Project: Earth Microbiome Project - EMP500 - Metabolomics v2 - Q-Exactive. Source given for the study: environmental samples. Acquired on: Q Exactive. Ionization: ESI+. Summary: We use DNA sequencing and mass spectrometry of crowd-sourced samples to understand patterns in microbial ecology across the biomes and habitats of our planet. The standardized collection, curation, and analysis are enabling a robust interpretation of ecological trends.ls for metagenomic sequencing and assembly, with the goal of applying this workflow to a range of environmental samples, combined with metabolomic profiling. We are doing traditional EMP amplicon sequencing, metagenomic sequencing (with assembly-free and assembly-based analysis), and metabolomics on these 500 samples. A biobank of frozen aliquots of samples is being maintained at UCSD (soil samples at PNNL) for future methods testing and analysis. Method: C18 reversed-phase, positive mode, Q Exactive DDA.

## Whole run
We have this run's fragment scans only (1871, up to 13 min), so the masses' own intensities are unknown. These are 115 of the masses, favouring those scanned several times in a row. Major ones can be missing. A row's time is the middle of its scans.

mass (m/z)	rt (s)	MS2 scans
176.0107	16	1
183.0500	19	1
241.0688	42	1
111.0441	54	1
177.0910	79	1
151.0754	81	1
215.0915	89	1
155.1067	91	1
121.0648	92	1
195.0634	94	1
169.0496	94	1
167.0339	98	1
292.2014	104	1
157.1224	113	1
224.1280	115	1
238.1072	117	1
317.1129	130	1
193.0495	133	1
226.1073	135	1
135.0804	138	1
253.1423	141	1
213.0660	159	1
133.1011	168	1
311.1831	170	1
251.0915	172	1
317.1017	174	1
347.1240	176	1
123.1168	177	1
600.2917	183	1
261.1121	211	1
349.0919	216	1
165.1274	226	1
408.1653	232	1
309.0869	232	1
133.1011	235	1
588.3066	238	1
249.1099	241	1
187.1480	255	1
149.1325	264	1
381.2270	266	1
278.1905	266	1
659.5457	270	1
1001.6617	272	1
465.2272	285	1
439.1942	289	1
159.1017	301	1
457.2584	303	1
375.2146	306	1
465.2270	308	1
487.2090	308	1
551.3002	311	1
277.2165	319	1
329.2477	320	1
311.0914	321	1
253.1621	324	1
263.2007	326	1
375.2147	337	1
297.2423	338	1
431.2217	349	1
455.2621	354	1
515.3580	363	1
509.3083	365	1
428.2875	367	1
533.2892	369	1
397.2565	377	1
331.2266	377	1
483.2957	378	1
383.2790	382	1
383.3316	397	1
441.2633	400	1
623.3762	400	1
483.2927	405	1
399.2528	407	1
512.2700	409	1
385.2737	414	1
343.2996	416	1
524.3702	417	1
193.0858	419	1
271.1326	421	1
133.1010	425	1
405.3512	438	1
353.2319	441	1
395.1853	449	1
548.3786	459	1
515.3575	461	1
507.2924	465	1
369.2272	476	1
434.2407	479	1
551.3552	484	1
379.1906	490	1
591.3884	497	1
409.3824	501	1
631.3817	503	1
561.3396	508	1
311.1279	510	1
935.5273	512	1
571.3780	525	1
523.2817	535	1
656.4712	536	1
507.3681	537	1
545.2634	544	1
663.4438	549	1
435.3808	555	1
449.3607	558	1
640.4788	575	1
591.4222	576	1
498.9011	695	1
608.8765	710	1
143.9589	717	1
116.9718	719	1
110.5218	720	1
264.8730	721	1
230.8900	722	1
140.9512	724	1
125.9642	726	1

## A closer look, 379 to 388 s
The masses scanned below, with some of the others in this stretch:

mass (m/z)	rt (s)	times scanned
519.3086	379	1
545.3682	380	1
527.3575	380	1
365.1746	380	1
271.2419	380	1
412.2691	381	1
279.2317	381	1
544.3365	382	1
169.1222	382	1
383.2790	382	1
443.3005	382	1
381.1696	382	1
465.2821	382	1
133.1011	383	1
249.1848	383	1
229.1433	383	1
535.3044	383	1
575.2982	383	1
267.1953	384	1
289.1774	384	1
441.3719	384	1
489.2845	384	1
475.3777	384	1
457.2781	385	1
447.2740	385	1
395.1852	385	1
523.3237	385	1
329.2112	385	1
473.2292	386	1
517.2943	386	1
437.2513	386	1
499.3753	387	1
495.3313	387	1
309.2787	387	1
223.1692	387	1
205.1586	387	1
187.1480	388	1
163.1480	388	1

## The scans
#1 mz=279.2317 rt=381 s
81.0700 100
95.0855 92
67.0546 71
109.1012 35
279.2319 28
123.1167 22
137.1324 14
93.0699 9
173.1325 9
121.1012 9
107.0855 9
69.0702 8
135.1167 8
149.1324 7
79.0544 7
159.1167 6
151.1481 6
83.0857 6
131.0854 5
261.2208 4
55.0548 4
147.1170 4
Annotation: Ion formula C18H31O2+; adduct and structure open. Confidence 1.00.
Fragment ions: 55.0548 C4H7+; 67.0546 C5H7+; 69.0702 C5H9+; 79.0544 C6H7+; 81.0700 C6H9+; 83.0857 C6H11+; 93.0699 C7H9+; 95.0855 C7H11+; 107.0855 C8H11+; 109.1012 C8H13+; 123.1167 C9H15+; 131.0854 C10H11+; 135.1167 C10H15+; 137.1324 C10H17+; 147.1170 C11H15+; 149.1324 C11H17+; 151.1481 C11H19+; 261.2208 C18H29O+ (loss of H2O); 279.2319 C18H31O2+ (precursor)

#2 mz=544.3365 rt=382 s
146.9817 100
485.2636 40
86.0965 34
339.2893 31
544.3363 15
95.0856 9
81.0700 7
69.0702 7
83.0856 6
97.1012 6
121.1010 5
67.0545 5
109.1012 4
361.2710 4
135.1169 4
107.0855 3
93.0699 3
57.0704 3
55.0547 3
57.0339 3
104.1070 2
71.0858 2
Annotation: Lipid LPC 18:1 (C26H52NO7P, [M+Na]+); chains and positions are not fixed. Confidence 0.90.
Fragment ions: 67.0545 C5H7+; 69.0702 C5H9+; 81.0700 C6H9+; 83.0856 C6H11+; 86.0965 C5H12N+; 95.0856 C7H11+; 97.1012 C7H13+; 109.1012 C8H13+; 146.9817 C2H5NaO4P+; 339.2893 C21H39O3+; 485.2636 C23H43NaO7P+ (loss of C3H9N); 544.3363 C26H52NNaO7P+ (precursor)

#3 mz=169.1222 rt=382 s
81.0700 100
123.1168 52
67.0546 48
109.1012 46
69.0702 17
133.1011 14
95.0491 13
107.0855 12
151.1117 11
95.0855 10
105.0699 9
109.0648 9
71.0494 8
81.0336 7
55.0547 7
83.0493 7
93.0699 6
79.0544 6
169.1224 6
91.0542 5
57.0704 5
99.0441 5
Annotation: Ion formula C10H17O2+; adduct and structure open. Confidence 1.00.
Fragment ions: 55.0547 C4H7+; 57.0704 C4H9+; 67.0546 C5H7+; 69.0702 C5H9+; 71.0494 C4H7O+ (loss of C6H10O); 79.0544 C6H7+ (loss of C4H10O2); 81.0336 C5H5O+ (loss of C5H12O); 81.0700 C6H9+ (loss of C4H8O2); 83.0493 C5H7O+ (loss of C5H10O); 91.0542 C7H7+; 93.0699 C7H9+ (loss of C3H8O2); 95.0491 C6H7O+ (loss of C4H10O); 95.0855 C7H11+ (loss of C3H6O2); 99.0441 C5H7O2+ (loss of C5H10); 105.0699 C8H9+; 107.0855 C8H11+ (loss of C2H6O2); 109.0648 C7H9O+ (loss of C3H8O); 109.1012 C8H13+ (loss of C2H4O2); 123.1168 C9H15+ (loss of CH2O2); 133.1011 C10H13+ (loss of 2 H2O); 151.1117 C10H15O+ (loss of H2O); 169.1224 C10H17O2+ (precursor)

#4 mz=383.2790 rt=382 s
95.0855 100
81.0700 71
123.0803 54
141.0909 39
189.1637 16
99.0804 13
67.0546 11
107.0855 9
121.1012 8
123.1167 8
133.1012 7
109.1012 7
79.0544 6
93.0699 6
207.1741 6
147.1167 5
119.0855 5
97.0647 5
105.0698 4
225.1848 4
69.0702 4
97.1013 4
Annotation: Ion formula C22H39O5+; adduct and structure open. Confidence 1.00.
Fragment ions: 67.0546 C5H7+; 79.0544 C6H7+; 81.0700 C6H9+; 93.0699 C7H9+; 95.0855 C7H11+; 97.0647 C6H9O+; 99.0804 C6H11O+; 105.0698 C8H9+; 107.0855 C8H11+; 109.1012 C8H13+; 119.0855 C9H11+; 123.0803 C8H11O+; 123.1167 C9H15+; 133.1012 C10H13+; 141.0909 C8H13O2+; 147.1167 C11H15+; 189.1637 C14H21+; 207.1741 C14H23O+; 225.1848 C14H25O2+

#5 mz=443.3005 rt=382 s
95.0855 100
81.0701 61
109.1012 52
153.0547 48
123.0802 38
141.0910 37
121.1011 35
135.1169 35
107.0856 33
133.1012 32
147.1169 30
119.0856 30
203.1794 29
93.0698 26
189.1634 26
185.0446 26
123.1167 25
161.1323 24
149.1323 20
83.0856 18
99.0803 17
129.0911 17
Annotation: Ranked ion formulas (unconfirmed): C24H43O7+ 0.89. If right, neutral C24H42O7, [M+H]+. If C24H43O7+: assigned ions: 203.1794 C15H23+, 189.1634 C14H21+, 185.0446 C8H9O5+, 161.1323 C12H17+, 153.0547 C8H9O3+, 149.1323 C11H17+, 147.1169 C11H15+, 141.0910 C8H13O2+, 135.1169 C10H15+, 133.1012 C10H13+, 129.0911 C7H13O2+, 123.1167 C9H15+, 123.0802 C8H11O+, 119.0856 C9H11+, 109.1012 C8H13+, 107.0856 C8H11+, 99.0803 C6H11O+, 95.0855 C7H11+, 93.0698 C7H9+, 83.0856 C6H11+, 81.0701 C6H9+.

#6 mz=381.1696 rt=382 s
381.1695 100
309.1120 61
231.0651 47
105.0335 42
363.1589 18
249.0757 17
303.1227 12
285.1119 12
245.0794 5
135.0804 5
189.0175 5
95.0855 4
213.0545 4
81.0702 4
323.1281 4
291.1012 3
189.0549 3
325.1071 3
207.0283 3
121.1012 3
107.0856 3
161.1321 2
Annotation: Ion formula C23H25O5+; adduct and structure open. Confidence 1.00.
Fragment ions: 81.0702 C6H9+; 95.0855 C7H11+; 105.0335 C7H5O+; 107.0856 C8H11+; 135.0804 C9H11O+; 161.1321 C12H17+; 189.0549 C11H9O3+; 207.0283 C10H7O5+; 213.0545 C13H9O3+; 231.0651 C13H11O4+; 249.0757 C13H13O5+; 285.1119 C17H17O4+ (loss of C6H8O); 291.1012 C19H15O3+ (loss of C4H10O2); 303.1227 C17H19O5+ (loss of C6H6); 309.1120 C19H17O4+ (loss of C4H8O); 323.1281 C20H19O4+ (loss of C3H6O); 325.1071 C19H17O5+ (loss of C4H8); 363.1589 C23H23O4+ (loss of H2O); 381.1695 C23H25O5+ (precursor)

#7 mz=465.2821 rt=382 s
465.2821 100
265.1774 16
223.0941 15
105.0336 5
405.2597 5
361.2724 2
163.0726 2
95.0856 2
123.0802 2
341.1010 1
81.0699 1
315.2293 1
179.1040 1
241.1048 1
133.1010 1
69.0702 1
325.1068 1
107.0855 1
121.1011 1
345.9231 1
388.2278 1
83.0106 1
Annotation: Best ion formula, uncertain: C24H42NaO7+. Confidence 0.63.
Fragment ions: 69.0702 C5H9+; 81.0699 C6H9+; 83.0106 C2H4NaO2+; 95.0856 C7H11+; 105.0336 C7H5O+; 107.0855 C8H11+; 123.0802 C8H11O+; 133.1010 C10H13+; 163.0726 C8H12NaO2+; 179.1040 C9H16NaO2+; 223.0941 C10H16NaO4+; 241.1048 C10H18NaO5+; 265.1774 C14H26NaO3+; 315.2293 C19H32NaO2+; 361.2724 C21H38NaO3+; 465.2821 C24H42NaO7+ (precursor)

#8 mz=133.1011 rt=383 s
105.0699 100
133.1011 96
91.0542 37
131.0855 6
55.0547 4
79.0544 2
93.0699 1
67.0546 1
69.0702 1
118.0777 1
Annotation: Ion formula C10H13+; adduct and structure open. Confidence 1.00.
Fragment ions: 91.0542 C7H7+ (loss of C3H6); 105.0699 C8H9+ (loss of C2H4); 133.1011 C10H13+ (precursor)

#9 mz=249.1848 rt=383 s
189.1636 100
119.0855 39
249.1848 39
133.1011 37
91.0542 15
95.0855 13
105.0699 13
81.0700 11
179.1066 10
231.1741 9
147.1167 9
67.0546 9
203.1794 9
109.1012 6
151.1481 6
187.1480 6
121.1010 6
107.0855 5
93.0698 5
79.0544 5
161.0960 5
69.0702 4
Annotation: Ion formula C16H25O2+; adduct and structure open. Confidence 1.00.
Fragment ions: 67.0546 C5H7+; 69.0702 C5H9+; 79.0544 C6H7+; 81.0700 C6H9+; 91.0542 C7H7+; 93.0698 C7H9+; 95.0855 C7H11+; 105.0699 C8H9+; 107.0855 C8H11+; 109.1012 C8H13+; 119.0855 C9H11+; 133.1011 C10H13+; 147.1167 C11H15+; 151.1481 C11H19+ (loss of C5H6O2); 161.0960 C11H13O+ (loss of C5H12O); 179.1066 C11H15O2+ (loss of C5H10); 187.1480 C14H19+ (loss of C2H6O2); 189.1636 C14H21+ (loss of C2H4O2); 203.1794 C15H23+ (loss of CH2O2); 231.1741 C16H23O+ (loss of H2O); 249.1848 C16H25O2+ (precursor)

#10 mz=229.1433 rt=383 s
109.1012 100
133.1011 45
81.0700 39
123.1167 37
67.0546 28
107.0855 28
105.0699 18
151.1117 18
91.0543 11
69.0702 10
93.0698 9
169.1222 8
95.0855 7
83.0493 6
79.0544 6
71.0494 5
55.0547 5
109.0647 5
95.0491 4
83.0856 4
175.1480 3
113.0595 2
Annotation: Ion formula C12H21O4+; adduct and structure open. Confidence 1.00.
Fragment ions: 55.0547 C4H7+; 67.0546 C5H7+; 69.0702 C5H9+; 71.0494 C4H7O+; 79.0544 C6H7+; 81.0700 C6H9+; 83.0493 C5H7O+; 91.0543 C7H7+; 93.0698 C7H9+; 95.0491 C6H7O+; 95.0855 C7H11+; 105.0699 C8H9+; 107.0855 C8H11+; 109.0647 C7H9O+; 109.1012 C8H13+; 123.1167 C9H15+; 133.1011 C10H13+; 151.1117 C10H15O+ (loss of C2H6O3); 169.1222 C10H17O2+ (loss of C2H4O2)

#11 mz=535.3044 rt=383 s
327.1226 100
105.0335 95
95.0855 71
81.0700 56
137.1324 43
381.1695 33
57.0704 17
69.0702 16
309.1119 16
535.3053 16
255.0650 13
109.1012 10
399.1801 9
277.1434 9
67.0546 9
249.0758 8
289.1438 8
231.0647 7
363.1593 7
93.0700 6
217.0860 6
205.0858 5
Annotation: Best ion formula, uncertain: C33H43O6+. Confidence 0.70.
Fragment ions: 57.0704 C4H9+; 67.0546 C5H7+; 69.0702 C5H9+; 81.0700 C6H9+; 93.0700 C7H9+; 95.0855 C7H11+; 105.0335 C7H5O+; 109.1012 C8H13+; 137.1324 C10H17+; 205.0858 C12H13O3+; 217.0860 C13H13O3+; 231.0647 C13H11O4+; 249.0758 C13H13O5+; 255.0650 C15H11O4+; 277.1434 C16H21O4+; 289.1438 C17H21O4+; 309.1119 C19H17O4+; 327.1226 C19H19O5+; 363.1593 C23H23O4+; 381.1695 C23H25O5+; 399.1801 C23H27O6+; 535.3053 C33H43O6+ (precursor)

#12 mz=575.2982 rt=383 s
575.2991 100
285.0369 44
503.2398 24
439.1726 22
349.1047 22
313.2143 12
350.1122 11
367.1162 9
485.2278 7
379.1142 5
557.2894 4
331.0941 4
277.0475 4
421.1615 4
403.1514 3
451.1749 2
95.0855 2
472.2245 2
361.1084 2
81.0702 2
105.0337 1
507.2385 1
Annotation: C33H44NaO7+; most likely C33H44O7 as [M+Na]+. No structure assigned. Confidence 0.95.
Fragment ions: 95.0855 C7H11+; 277.0475 C15H10NaO4+; 285.0369 C13H10NaO6+; 313.2143 C19H30NaO2+; 331.0941 C19H16NaO4+; 349.1047 C19H18NaO5+; 350.1122 C19H19NaO5+•; 367.1162 C19H20NaO6+; 379.1142 C20H20NaO6+; 403.1514 C23H24NaO5+; 421.1615 C23H26NaO6+; 439.1726 C23H28NaO7+; 503.2398 C29H36NaO6+ (loss of C4H8O); 575.2991 C33H44NaO7+ (precursor)

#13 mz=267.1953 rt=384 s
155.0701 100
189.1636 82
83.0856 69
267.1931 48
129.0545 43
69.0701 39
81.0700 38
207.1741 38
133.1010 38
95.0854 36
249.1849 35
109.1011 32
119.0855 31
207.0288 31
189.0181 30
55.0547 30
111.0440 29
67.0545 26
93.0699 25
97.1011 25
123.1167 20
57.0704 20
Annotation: Ion formula C16H27O3+; adduct and structure open. Confidence 0.99.
Fragment ions: 55.0547 C4H7+; 57.0704 C4H9+; 67.0545 C5H7+; 69.0701 C5H9+; 81.0700 C6H9+; 83.0856 C6H11+; 93.0699 C7H9+; 95.0854 C7H11+; 97.1011 C7H13+; 109.1011 C8H13+; 111.0440 C6H7O2+; 119.0855 C9H11+; 123.1167 C9H15+; 129.0545 C6H9O3+; 133.1010 C10H13+; 155.0701 C8H11O3+; 189.1636 C14H21+ (loss of C2H6O3); 207.1741 C14H23O+ (loss of C2H4O2); 249.1849 C16H25O2+ (loss of H2O); 267.1931 C16H27O3+ (precursor)

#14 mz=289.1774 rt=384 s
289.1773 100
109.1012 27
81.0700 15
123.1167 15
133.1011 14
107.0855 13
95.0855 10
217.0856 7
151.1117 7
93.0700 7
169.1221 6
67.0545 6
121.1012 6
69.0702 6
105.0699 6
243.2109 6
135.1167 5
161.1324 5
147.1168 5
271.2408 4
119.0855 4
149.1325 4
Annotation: By mass alone: 169.1221 C10H17O2+, 161.1324 C12H17+, 151.1117 C10H15O+, 149.1325 C11H17+, 147.1168 C11H15+, 135.1167 C10H15+, 133.1011 C10H13+, 123.1167 C9H15+, 119.0855 C9H11+, 109.1012 C8H13+, 107.0855 C8H11+, 105.0699 C8H9+, 95.0855 C7H11+, 93.0700 C7H9+, 81.0700 C6H9+, 69.0702 C5H9+, 67.0545 C5H7+.

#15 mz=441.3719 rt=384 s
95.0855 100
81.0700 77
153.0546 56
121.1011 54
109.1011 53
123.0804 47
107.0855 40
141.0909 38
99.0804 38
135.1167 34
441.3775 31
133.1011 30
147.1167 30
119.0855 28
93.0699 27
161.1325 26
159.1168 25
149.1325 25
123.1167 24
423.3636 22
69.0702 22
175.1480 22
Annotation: Ion formula C30H49O2+; adduct and structure open. Confidence 1.00.
Chance of each structure for C30H48O2 [M+H]+: allobetulone, CC1(C)CCC23CCC4(C)C(CCC5C6(C)CCC(=O)C(C)(C)C6CCC54C)C2C1OC3 0.08; Betulinaldehyde, C=C(C)C1CCC2(C=O)CCC3(C)C(CCC4C5(C)CCC(O)C(C)(C)C5CCC43C)C12 0.04; CC1(C)CCC23CCC4(C)C(CCC5C6(C)C(=O)CCC(C)(C)C6CCC54C)C2C1OC3 0.04; C=C(C=O)C1CCC2(C)CCC3(C)C(CCC4C5(C)CCC(O)C(C)(C)C5CCC43C)C12 0.03; none of these 0.81
Fragment ions: 69.0702 C5H9+; 81.0700 C6H9+; 93.0699 C7H9+; 95.0855 C7H11+; 99.0804 C6H11O+; 107.0855 C8H11+; 109.1011 C8H13+; 119.0855 C9H11+; 123.0804 C8H11O+; 123.1167 C9H15+; 133.1011 C10H13+; 135.1167 C10H15+; 141.0909 C8H13O2+; 147.1167 C11H15+; 149.1325 C11H17+; 159.1168 C12H15+; 161.1325 C12H17+; 175.1480 C13H19+; 441.3775 C30H49O2+ (precursor)

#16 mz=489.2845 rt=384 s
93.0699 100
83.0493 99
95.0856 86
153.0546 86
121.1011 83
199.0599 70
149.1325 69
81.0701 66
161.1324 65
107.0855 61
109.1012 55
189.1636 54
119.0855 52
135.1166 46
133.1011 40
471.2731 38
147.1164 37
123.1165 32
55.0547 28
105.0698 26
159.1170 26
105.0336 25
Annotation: Ion formula C28H41O7+; adduct and structure open. Confidence 1.00.
Fragment ions: 55.0547 C4H7+; 81.0701 C6H9+; 83.0493 C5H7O+; 93.0699 C7H9+; 95.0856 C7H11+; 105.0336 C7H5O+; 105.0698 C8H9+; 107.0855 C8H11+; 109.1012 C8H13+; 119.0855 C9H11+; 123.1165 C9H15+; 133.1011 C10H13+; 135.1166 C10H15+; 147.1164 C11H15+; 149.1325 C11H17+; 153.0546 C8H9O3+; 159.1170 C12H15+; 161.1324 C12H17+; 189.1636 C14H21+; 199.0599 C9H11O5+; 471.2731 C28H39O6+ (loss of H2O)

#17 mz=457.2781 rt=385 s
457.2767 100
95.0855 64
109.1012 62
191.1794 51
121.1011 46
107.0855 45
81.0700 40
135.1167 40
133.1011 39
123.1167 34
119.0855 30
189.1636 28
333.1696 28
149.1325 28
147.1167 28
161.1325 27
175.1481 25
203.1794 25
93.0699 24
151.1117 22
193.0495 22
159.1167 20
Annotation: By mass alone: 161.1325 C12H17+, 159.1167 C12H15+, 151.1117 C10H15O+, 149.1325 C11H17+, 147.1167 C11H15+, 135.1167 C10H15+, 133.1011 C10H13+, 123.1167 C9H15+, 119.0855 C9H11+, 109.1012 C8H13+, 107.0855 C8H11+, 95.0855 C7H11+, 93.0699 C7H9+, 81.0700 C6H9+. Ranked ion formulas (unconfirmed): C24H41O8+ 0.17.

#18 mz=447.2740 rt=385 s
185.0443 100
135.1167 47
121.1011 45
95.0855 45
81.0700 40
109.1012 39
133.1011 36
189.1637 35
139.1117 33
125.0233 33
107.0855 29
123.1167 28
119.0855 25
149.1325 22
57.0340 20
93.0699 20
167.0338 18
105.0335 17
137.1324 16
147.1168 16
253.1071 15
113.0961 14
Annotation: Ion formula C26H39O6+; adduct and structure open. Confidence 0.99.
Fragment ions: 57.0340 C3H5O+; 81.0700 C6H9+; 93.0699 C7H9+; 95.0855 C7H11+; 105.0335 C7H5O+; 107.0855 C8H11+; 109.1012 C8H13+; 113.0961 C7H13O+; 119.0855 C9H11+; 123.1167 C9H15+; 125.0233 C6H5O3+; 133.1011 C10H13+; 135.1167 C10H15+; 137.1324 C10H17+; 139.1117 C9H15O+; 147.1168 C11H15+; 149.1325 C11H17+; 167.0338 C8H7O4+; 185.0443 C8H9O5+; 189.1637 C14H21+; 253.1071 C13H17O5+

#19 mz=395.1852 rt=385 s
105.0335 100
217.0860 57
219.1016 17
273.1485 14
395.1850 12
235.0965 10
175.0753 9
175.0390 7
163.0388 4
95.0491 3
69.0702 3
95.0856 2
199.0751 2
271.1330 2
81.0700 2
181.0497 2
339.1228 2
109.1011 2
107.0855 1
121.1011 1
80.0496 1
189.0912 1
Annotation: Best ion formula, uncertain: C24H27O5+. Confidence 0.72.
Fragment ions: 105.0335 C7H5O+; 163.0388 C9H7O3+; 175.0390 C10H7O3+; 175.0753 C11H11O2+; 217.0860 C13H13O3+; 219.1016 C13H15O3+; 235.0965 C13H15O4+; 273.1485 C17H21O3+; 395.1850 C24H27O5+ (precursor)

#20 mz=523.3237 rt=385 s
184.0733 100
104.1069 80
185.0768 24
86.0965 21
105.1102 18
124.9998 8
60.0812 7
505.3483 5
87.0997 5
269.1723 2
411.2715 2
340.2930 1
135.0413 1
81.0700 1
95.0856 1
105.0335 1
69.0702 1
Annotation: By mass alone: 104.1069 C5H14NO+, 86.0965 C5H12N+, 60.0812 C3H10N+. Often a marker: 104.1069 (choline); isomers are possible.

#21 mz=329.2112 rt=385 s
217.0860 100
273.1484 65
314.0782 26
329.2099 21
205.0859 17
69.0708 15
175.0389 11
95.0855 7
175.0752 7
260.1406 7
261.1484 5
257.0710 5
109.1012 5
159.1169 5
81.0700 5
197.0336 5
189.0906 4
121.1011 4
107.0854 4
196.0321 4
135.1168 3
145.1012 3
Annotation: C21H29O3+; most likely C21H28O3 as [M+H]+. No structure assigned. Confidence 0.91.
Fragment ions: 69.0708 C5H9+; 81.0700 C6H9+; 95.0855 C7H11+; 107.0854 C8H11+; 109.1012 C8H13+; 159.1169 C12H15+; 175.0389 C10H7O3+; 175.0752 C11H11O2+; 189.0906 C12H13O2+; 205.0859 C12H13O3+; 217.0860 C13H13O3+; 261.1484 C16H21O3+ (loss of C5H8); 273.1484 C17H21O3+ (loss of C4H8); 329.2099 C21H29O3+ (precursor)

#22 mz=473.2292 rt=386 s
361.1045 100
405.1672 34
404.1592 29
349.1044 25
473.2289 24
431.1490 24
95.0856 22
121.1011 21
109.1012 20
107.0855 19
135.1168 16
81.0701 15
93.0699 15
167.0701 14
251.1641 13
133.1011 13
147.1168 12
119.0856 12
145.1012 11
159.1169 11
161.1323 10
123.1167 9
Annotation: Mass differences fit C5H8 to 405.1672. By mass alone: 161.1323 C12H17+, 159.1169 C12H15+, 147.1168 C11H15+, 145.1012 C11H13+, 135.1168 C10H15+, 133.1011 C10H13+, 123.1167 C9H15+, 119.0856 C9H11+, 109.1012 C8H13+, 107.0855 C8H11+, 95.0856 C7H11+, 93.0699 C7H9+, 81.0701 C6H9+. Ranked ion formulas (unconfirmed): C23H38O8P+ 0.21.

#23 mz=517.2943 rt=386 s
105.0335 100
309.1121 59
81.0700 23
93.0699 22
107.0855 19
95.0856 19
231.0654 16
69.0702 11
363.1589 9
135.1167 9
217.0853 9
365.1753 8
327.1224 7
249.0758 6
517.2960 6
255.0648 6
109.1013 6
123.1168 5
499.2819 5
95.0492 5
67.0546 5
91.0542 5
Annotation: Ion formula C33H41O5+; adduct and structure open. Confidence 0.93.
Fragment ions: 67.0546 C5H7+; 69.0702 C5H9+; 81.0700 C6H9+; 91.0542 C7H7+; 93.0699 C7H9+; 95.0492 C6H7O+; 95.0856 C7H11+; 105.0335 C7H5O+; 107.0855 C8H11+; 109.1013 C8H13+; 123.1168 C9H15+; 135.1167 C10H15+; 217.0853 C13H13O3+; 231.0654 C13H11O4+; 249.0758 C13H13O5+; 255.0648 C15H11O4+; 309.1121 C19H17O4+; 327.1224 C19H19O5+; 363.1589 C23H23O4+; 365.1753 C23H25O4+; 517.2960 C33H41O5+ (precursor)

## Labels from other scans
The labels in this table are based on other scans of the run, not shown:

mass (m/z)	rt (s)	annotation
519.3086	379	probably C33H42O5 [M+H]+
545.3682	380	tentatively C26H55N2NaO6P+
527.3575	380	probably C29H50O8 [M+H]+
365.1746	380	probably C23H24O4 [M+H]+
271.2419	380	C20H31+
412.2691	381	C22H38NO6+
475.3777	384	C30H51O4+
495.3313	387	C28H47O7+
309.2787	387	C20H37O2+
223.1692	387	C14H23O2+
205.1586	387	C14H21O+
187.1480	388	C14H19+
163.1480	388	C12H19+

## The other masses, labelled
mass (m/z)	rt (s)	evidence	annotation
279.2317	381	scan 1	C18H31O2+
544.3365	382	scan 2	LPC 18:1, C26H52NO7P [M+Na]+
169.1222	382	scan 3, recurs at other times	C10H17O2+ (perhaps background, or a peak's tail)
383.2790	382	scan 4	C22H39O5+
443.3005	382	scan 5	unlabelled
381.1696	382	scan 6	C23H25O5+
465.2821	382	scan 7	tentatively C24H42NaO7+
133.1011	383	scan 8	C10H13+
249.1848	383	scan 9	C16H25O2+
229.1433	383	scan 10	C12H21O4+
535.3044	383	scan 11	tentatively C33H43O6+
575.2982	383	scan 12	probably C33H44O7 [M+Na]+
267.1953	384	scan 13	C16H27O3+
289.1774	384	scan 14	unlabelled
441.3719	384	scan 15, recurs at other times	C30H49O2+ (perhaps background, or a peak's tail)
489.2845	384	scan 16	C28H41O7+
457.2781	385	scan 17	unlabelled
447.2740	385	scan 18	C26H39O6+
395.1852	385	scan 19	tentatively C24H27O5+
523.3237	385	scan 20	unlabelled
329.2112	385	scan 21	probably C21H28O3 [M+H]+
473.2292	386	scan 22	unlabelled
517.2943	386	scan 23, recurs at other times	C33H41O5+ (perhaps background, or a peak's tail)
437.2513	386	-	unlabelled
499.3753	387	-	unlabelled